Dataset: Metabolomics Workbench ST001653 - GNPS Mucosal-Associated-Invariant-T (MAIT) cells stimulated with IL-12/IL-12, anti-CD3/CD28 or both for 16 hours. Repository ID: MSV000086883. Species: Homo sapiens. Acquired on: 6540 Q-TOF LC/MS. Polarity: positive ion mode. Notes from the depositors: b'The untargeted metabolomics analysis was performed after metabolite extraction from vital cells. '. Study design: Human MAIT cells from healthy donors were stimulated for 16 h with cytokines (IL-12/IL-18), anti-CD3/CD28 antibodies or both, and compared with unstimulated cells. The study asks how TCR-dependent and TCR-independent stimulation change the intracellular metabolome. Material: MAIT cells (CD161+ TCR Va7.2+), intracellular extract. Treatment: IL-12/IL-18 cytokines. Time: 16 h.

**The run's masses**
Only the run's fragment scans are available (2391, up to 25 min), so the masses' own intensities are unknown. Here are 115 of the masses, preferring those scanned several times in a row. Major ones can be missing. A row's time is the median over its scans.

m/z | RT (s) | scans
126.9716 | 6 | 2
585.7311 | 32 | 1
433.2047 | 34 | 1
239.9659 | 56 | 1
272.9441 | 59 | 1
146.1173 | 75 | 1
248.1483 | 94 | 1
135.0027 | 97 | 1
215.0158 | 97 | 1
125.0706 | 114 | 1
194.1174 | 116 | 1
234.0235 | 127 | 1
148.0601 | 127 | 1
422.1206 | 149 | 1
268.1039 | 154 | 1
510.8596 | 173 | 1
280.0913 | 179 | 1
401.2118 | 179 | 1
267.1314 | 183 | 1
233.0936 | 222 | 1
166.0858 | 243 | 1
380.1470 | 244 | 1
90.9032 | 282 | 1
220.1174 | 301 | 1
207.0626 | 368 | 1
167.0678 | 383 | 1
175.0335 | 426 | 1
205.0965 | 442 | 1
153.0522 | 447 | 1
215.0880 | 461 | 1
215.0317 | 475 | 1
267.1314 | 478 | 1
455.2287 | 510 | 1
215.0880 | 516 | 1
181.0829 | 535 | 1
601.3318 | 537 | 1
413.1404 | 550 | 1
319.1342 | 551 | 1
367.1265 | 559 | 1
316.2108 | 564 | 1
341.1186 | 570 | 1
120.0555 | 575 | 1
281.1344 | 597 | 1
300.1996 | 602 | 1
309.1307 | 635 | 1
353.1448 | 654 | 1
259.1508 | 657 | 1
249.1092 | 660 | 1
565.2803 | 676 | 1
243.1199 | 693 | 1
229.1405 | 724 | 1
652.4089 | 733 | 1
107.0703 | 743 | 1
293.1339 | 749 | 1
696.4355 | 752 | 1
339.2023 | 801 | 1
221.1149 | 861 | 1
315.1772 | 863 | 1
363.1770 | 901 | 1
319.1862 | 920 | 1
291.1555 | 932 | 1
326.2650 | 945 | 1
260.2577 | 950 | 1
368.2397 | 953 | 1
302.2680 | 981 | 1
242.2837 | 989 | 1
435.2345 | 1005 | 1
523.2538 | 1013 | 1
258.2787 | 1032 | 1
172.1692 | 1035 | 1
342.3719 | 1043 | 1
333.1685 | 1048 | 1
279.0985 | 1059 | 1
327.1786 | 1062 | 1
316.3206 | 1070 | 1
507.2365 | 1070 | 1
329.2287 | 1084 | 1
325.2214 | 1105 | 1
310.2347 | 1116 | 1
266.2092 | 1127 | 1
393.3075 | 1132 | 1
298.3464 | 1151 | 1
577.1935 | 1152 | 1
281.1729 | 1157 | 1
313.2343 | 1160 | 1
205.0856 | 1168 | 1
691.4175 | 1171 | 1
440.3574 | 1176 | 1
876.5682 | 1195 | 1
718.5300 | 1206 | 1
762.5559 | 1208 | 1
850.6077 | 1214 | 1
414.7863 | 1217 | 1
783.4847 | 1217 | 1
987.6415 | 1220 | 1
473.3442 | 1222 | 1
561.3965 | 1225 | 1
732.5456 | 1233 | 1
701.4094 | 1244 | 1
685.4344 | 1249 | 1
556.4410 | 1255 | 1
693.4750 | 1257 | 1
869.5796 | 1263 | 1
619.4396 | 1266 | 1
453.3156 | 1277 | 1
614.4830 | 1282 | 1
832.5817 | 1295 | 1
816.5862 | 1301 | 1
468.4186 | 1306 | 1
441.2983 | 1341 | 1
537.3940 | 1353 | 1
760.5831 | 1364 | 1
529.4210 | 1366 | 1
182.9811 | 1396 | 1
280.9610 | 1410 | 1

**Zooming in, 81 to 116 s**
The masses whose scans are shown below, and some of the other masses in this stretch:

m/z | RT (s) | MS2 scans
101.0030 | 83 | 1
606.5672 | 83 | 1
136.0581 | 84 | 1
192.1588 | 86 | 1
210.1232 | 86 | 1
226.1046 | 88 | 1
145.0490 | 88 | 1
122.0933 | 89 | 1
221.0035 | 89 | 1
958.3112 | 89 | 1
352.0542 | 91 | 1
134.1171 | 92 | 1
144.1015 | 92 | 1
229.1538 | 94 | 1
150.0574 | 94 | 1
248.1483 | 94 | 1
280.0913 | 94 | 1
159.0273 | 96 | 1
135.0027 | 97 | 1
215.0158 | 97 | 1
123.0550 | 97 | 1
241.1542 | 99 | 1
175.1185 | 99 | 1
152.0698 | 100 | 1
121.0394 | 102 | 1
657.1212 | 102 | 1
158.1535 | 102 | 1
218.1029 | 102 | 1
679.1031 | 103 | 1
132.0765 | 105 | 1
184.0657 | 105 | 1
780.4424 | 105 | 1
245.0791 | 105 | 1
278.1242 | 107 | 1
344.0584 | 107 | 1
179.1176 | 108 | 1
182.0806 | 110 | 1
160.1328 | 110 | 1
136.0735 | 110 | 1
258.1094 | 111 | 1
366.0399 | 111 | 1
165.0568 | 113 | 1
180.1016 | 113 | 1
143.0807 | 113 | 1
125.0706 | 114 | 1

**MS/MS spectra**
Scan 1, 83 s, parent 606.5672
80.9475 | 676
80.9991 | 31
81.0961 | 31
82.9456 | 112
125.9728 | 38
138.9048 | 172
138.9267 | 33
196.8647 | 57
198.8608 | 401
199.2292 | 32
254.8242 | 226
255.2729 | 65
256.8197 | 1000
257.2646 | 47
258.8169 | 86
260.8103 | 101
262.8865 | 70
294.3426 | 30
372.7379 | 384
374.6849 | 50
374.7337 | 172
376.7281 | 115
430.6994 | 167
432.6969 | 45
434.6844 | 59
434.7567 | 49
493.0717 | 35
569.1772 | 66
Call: Likely inorganic or metal-containing ion. Estimated probability 0.80.

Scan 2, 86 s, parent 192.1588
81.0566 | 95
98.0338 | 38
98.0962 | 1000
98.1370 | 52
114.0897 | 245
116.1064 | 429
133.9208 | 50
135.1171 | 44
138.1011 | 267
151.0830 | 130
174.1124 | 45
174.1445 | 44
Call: Likely Triisopropanolamine, CC(O)CN(CC(C)O)CC(C)O (C9H21NO3, [M+H]+). Estimated probability 0.84.
Fragment ions: 98.0962 C6H12N+; 116.1064 C6H14NO+ (loss of C3H8O2)
Structure candidates for C9H21NO3 [M+H]+, most likely first: 0.84 Triisopropanolamine, CC(O)CN(CC(C)O)CC(C)O; 0.16 something else

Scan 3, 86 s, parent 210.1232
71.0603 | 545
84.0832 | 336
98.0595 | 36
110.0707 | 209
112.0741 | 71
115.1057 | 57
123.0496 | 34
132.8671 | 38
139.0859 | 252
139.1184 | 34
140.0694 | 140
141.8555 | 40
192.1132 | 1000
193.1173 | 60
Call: Likely formula C10H15N3O2 ([M+H]+, ion C10H16N3O2+). A better scan would help confirm this. Estimated probability 0.79.
Fragment ions: 71.0603 C3H7N2+ (loss of C7H9NO2); 110.0707 C5H8N3+ (loss of C5H8O2); 139.0859 C7H11N2O+ (loss of C3H5NO); 192.1132 C10H14N3O+ (loss of H2O)

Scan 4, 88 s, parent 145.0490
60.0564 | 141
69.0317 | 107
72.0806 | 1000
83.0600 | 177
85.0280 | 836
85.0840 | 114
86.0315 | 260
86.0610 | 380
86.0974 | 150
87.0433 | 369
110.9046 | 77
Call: Losses from the precursor: C2H4O2 to 85.0280. Small ions: 87.0433 C4H7O2+, 85.0280 C4H5O2+.

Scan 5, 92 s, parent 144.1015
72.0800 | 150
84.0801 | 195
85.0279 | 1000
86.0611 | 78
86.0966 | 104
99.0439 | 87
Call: Composition C7H14NO2+; not identified further. Estimated probability 0.96.
Fragment ions: 72.0800 C4H10N+ (loss of C3H4O2); 84.0801 C5H10N+ (loss of C2H4O2); 85.0279 C4H5O2+ (loss of C3H9N); 86.0966 C5H12N+ (loss of C2H2O2); 99.0439 C5H7O2+ (loss of C2H7N)

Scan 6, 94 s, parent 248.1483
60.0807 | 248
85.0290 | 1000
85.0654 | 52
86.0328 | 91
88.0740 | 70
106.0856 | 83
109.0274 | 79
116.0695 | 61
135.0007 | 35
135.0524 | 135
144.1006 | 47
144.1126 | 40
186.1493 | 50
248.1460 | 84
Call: [M+H]+ of CAR 4:0;O, C11H21NO5 (rule-based lipid annotation).
Fragment ions: 60.0807 C3H10N+ (loss of C8H12O5); 85.0290 C4H5O2+ (loss of C7H17NO3); 85.0654 C5H9O+ (loss of C6H13NO4); 106.0856 C4H12NO2+ (loss of C7H10O3); 109.0274 C6H5O2+; 116.0695 C5H10NO2+ (loss of C6H12O3); 186.1493 C10H20NO2+ (loss of CH2O3); 248.1460 C11H22NO5+ (precursor)

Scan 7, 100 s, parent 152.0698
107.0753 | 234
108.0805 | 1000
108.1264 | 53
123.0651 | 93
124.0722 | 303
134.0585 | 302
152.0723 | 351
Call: Likely formula C8H9NO2 ([M+H]+, ion C8H10NO2+). Estimated probability 0.85.
Fragment ions: 108.0805 C7H10N+ (loss of CO2)
Structure candidates for C8H9NO2 [M+H]+, most likely first: 0.12 4-amino-3-methylbenzoic acid, Cc1cc(C(=O)O)ccc1N; 0.05 6-methyl-7,7a-dihydro-3H-1,3-benzoxazol-2-one, CC1=CC=C2NC(=O)OC2C1; 0.83 something else

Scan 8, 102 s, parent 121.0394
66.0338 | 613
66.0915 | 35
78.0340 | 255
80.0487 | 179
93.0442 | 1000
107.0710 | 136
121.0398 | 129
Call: Composition C6H5N2O+; not identified further. Estimated probability 1.00.
Fragment ions: 66.0338 C4H4N+ (loss of C2HNO); 78.0340 C5H4N+ (loss of HNCO); 93.0442 C5H5N2+ (loss of CO); 121.0398 C6H5N2O+ (precursor)

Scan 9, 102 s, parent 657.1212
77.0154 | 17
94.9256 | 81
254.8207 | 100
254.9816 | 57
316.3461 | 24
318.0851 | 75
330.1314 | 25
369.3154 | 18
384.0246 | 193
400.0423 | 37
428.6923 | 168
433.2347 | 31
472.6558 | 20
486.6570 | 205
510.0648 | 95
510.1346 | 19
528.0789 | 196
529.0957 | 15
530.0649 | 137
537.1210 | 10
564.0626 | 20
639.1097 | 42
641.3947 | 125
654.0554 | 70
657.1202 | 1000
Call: Losses from the precursor: H2O to 639.1097, C5H7NO3 to 528.0789.

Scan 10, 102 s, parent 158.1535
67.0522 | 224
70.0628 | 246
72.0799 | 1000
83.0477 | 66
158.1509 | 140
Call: Likely formula C9H19NO ([M+H]+, ion C9H20NO+). Estimated probability 0.92.
Fragment ions: 72.0799 C4H10N+ (loss of C5H10O)
Structure candidates for C9H19NO [M+H]+, most likely first: 0.10 4,4-dimethyl-2-(2-methylpropyl)-1,3-oxazolidine, CC(C)CC1NC(C)(C)CO1; 0.90 something else

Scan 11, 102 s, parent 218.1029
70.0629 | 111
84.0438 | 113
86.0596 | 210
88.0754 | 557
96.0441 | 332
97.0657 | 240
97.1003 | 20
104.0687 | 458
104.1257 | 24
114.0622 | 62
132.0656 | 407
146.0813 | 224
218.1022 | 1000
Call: Best ion formula, uncertain: C9H16NO5+. A better scan would help confirm this. Estimated probability 0.78.
Fragment ions: 84.0438 C4H6NO+ (loss of C5H10O4); 86.0596 C4H8NO+ (loss of C5H8O4); 88.0754 C4H10NO+ (loss of C5H6O4); 96.0441 C5H6NO+ (loss of C4H10O4); 97.0657 C6H9O+ (loss of C3H7NO4); 132.0656 C5H10NO3+ (loss of C4H6O2); 146.0813 C6H12NO3+ (loss of C3H4O2); 218.1022 C9H16NO5+ (precursor)

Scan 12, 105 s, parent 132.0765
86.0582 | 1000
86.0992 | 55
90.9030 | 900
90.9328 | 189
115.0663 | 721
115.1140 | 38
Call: Likely formula C4H9N3O2 ([M+H]+, ion C4H10N3O2+). Much of the strong signal is not assigned to this ion.

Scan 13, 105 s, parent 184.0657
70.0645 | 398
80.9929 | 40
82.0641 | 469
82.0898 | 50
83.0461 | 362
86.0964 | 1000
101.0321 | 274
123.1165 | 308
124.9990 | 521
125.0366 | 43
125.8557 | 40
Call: Small ions: 86.0964 C5H12N+. Often a marker: 86.0964 (leucine or isoleucine immonium); isomers are possible.

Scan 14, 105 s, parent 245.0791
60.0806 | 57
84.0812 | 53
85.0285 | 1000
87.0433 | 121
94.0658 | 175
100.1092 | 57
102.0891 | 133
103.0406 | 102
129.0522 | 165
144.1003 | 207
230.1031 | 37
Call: Small ions: 94.0658 C6H8N+, 87.0433 C4H7O2+, 85.0285 C4H5O2+, 84.0812 C5H10N+, 60.0806 C3H10N+. Often a marker: 85.0285 (the acylcarnitine marker); isomers are possible.

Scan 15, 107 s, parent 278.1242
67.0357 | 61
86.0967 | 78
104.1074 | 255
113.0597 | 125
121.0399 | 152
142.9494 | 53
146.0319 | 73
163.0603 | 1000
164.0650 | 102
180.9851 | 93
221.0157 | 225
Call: Likely Queuine, Nc1nc2[nH]cc(CNC3C=CC(O)C3O)c2c(=O)[nH]1 (C12H15N5O3, [M+H]+). Estimated probability 0.74.
Fragment ions: 86.0967 C5H12N+ (loss of C7H4N4O3); 113.0597 C6H9O2+ (loss of C6H7N5O); 121.0399 C6H5N2O+ (loss of C6H11N3O2); 163.0603 C7H7N4O+ (*Cc1c[nH]c2nc(N)[nH]c(=O)c12)
Structure candidates for C12H15N5O3 [M+H]+, most likely first: 0.74 Queuine, Nc1nc2[nH]cc(CNC3C=CC(O)C3O)c2c(=O)[nH]1; 0.26 something else

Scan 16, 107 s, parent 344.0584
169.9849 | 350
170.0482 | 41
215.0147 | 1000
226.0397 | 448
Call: Likely formula C11H15NO10 ([M+Na]+, ion C11H15NNaO10+). A better scan would help confirm this. Estimated probability 0.90.
Fragment ions: 215.0147 C6H8NaO7+ (loss of C5H7NO3)
Structure candidates for C11H15NO10 [M+Na]+, most likely first: 0.14 O=C(O)CCC(NC(=O)CC(O)(CC(=O)O)C(=O)O)C(=O)O; 0.04 O=C(O)CCC(NC(=O)C(O)(CC(=O)O)CC(=O)O)C(=O)O; 0.04 NC(CCC(=O)OC(CC(=O)O)(CC(=O)O)C(=O)O)C(=O)O; 0.04 NC(CCC(=O)O)C(=O)OC(CC(=O)O)(CC(=O)O)C(=O)O; 0.74 something else

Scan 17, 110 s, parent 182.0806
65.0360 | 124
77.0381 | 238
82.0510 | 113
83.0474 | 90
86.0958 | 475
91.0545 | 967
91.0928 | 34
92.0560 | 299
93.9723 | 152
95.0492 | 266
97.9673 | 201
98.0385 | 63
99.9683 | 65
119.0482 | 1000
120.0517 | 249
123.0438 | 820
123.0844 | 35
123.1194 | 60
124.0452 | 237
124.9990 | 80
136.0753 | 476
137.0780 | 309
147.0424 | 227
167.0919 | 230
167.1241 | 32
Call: Likely Tyrosine, NC(Cc1ccc(O)cc1)C(=O)O (C9H11NO3, [M+H]+). A better scan would help confirm this. Estimated probability 0.84.
Fragment ions: 77.0381 C6H5+ phenyl; 91.0545 C7H7+ benzyl/tropylium; 95.0492 C6H7O+ (*c1ccc(O)cc1); 119.0482 C8H7O+ (loss of CH5NO2); 123.0438 C7H7O2+ (loss of C2H5NO); 136.0753 C8H10NO+ tyrosine immonium
Structure candidates for C9H11NO3 [M+H]+, most likely first: 0.84 Tyrosine, NC(Cc1ccc(O)cc1)C(=O)O; 0.16 something else

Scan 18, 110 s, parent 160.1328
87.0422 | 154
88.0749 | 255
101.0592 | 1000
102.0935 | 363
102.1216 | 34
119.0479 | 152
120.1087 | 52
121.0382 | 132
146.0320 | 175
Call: Composition C8H18NO2+; not identified further. Estimated probability 0.99.
Fragment ions: 88.0749 C4H10NO+ (loss of C4H8O); 101.0592 C5H9O2+ (loss of C3H9N)

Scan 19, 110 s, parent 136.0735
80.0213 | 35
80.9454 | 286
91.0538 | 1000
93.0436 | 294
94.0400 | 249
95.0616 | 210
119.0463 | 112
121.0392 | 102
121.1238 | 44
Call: Losses from the precursor: NH3 to 119.0463. Small ions: 91.0538 C7H7+. Often a marker: 91.0538 (benzyl or tropylium); isomers are possible.

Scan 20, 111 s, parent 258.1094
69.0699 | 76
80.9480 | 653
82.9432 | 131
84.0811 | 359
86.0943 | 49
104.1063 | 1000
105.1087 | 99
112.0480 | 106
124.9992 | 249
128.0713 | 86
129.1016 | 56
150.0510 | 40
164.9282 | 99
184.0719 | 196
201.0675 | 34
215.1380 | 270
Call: Composition C8H21NO6P+; not identified further. Estimated probability 1.00.
Fragment ions: 69.0699 C5H9+; 84.0811 C5H10N+; 104.1063 C5H14NO+ (loss of C3H7O5P); 124.9992 C2H6O4P+ (loss of C6H15NO2); 128.0713 C6H10NO2+

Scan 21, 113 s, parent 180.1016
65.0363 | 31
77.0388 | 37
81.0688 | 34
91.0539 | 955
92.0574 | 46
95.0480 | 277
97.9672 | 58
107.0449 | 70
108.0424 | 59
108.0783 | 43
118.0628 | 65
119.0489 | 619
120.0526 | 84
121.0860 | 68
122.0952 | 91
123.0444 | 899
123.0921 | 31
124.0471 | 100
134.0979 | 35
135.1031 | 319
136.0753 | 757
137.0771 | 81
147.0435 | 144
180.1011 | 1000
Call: Likely formula C10H13NO2 ([M+H]+, ion C10H14NO2+). Estimated probability 0.77.
Fragment ions: 91.0539 C7H7+ (loss of C3H7NO2); 95.0480 C6H7O+ (loss of C4H7NO); 119.0489 C8H7O+ (loss of C2H7NO); 123.0444 C7H7O2+ (loss of C3H7N); 135.1031 C9H13N+•; 136.0753 C8H10NO+ (loss of C2H4O); 180.1011 C10H14NO2+ (precursor)

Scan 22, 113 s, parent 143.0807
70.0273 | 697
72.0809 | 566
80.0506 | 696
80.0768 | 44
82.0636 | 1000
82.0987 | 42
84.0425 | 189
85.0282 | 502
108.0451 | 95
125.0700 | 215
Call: Composition C6H11N2O2+; not identified further. A better scan would help confirm this.

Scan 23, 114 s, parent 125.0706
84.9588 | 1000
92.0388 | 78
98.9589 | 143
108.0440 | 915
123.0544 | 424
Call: Likely formula C6H8N2O ([M+H]+, ion C6H9N2O+).

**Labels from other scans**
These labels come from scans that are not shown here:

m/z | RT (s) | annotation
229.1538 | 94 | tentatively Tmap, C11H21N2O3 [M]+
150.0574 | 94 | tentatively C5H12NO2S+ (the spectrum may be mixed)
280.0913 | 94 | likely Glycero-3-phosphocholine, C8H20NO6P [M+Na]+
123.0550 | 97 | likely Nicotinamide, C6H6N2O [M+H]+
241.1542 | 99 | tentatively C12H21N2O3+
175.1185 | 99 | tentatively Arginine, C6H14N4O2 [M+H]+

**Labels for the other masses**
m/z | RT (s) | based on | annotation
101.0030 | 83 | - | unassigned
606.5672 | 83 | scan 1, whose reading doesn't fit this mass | unassigned
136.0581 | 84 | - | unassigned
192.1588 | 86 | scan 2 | likely Triisopropanolamine, C9H21NO3 [M+H]+, usually a lab contaminant
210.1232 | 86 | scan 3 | probably C10H15N3O2 [M+H]+
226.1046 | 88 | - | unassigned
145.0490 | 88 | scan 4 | unassigned
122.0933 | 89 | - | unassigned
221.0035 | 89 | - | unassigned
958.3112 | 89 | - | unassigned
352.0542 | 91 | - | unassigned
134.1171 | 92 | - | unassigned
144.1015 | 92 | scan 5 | C7H14NO2+
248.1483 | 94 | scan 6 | CAR 4:0;O, C11H21NO5 [M+H]+
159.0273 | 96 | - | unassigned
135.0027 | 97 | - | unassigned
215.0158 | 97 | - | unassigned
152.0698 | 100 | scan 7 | probably C8H9NO2 [M+H]+
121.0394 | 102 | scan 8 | C6H5N2O+
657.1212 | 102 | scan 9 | unassigned
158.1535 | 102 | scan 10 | probably C9H19NO [M+H]+
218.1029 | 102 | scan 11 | tentatively C9H16NO5+
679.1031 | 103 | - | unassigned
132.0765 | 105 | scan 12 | probably C4H9N3O2 [M+H]+ (the spectrum may be mixed)
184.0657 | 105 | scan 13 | unassigned
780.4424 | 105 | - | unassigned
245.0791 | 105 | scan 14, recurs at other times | unassigned (perhaps background, or a peak's tail)
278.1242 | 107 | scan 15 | likely Queuine, C12H15N5O3 [M+H]+
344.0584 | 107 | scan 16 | probably C11H15NO10 [M+Na]+
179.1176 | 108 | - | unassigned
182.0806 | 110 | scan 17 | likely Tyrosine, C9H11NO3 [M+H]+
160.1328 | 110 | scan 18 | C8H18NO2+
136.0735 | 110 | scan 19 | unassigned
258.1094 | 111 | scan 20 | C8H21NO6P+
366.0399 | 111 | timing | probably [M+2Na-H]+ of the molecule that gives 344.0584 (C11H15NO10)
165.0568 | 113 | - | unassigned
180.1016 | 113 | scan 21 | probably C10H13NO2 [M+H]+
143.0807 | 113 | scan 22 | probably C6H11N2O2+
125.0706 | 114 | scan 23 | probably C6H8N2O [M+H]+

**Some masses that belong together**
- At 107 s, 2 masses probably come from one molecule, C11H15NO10: 344.0584 [M+Na]+ and 366.0399 [M+2Na-H]+.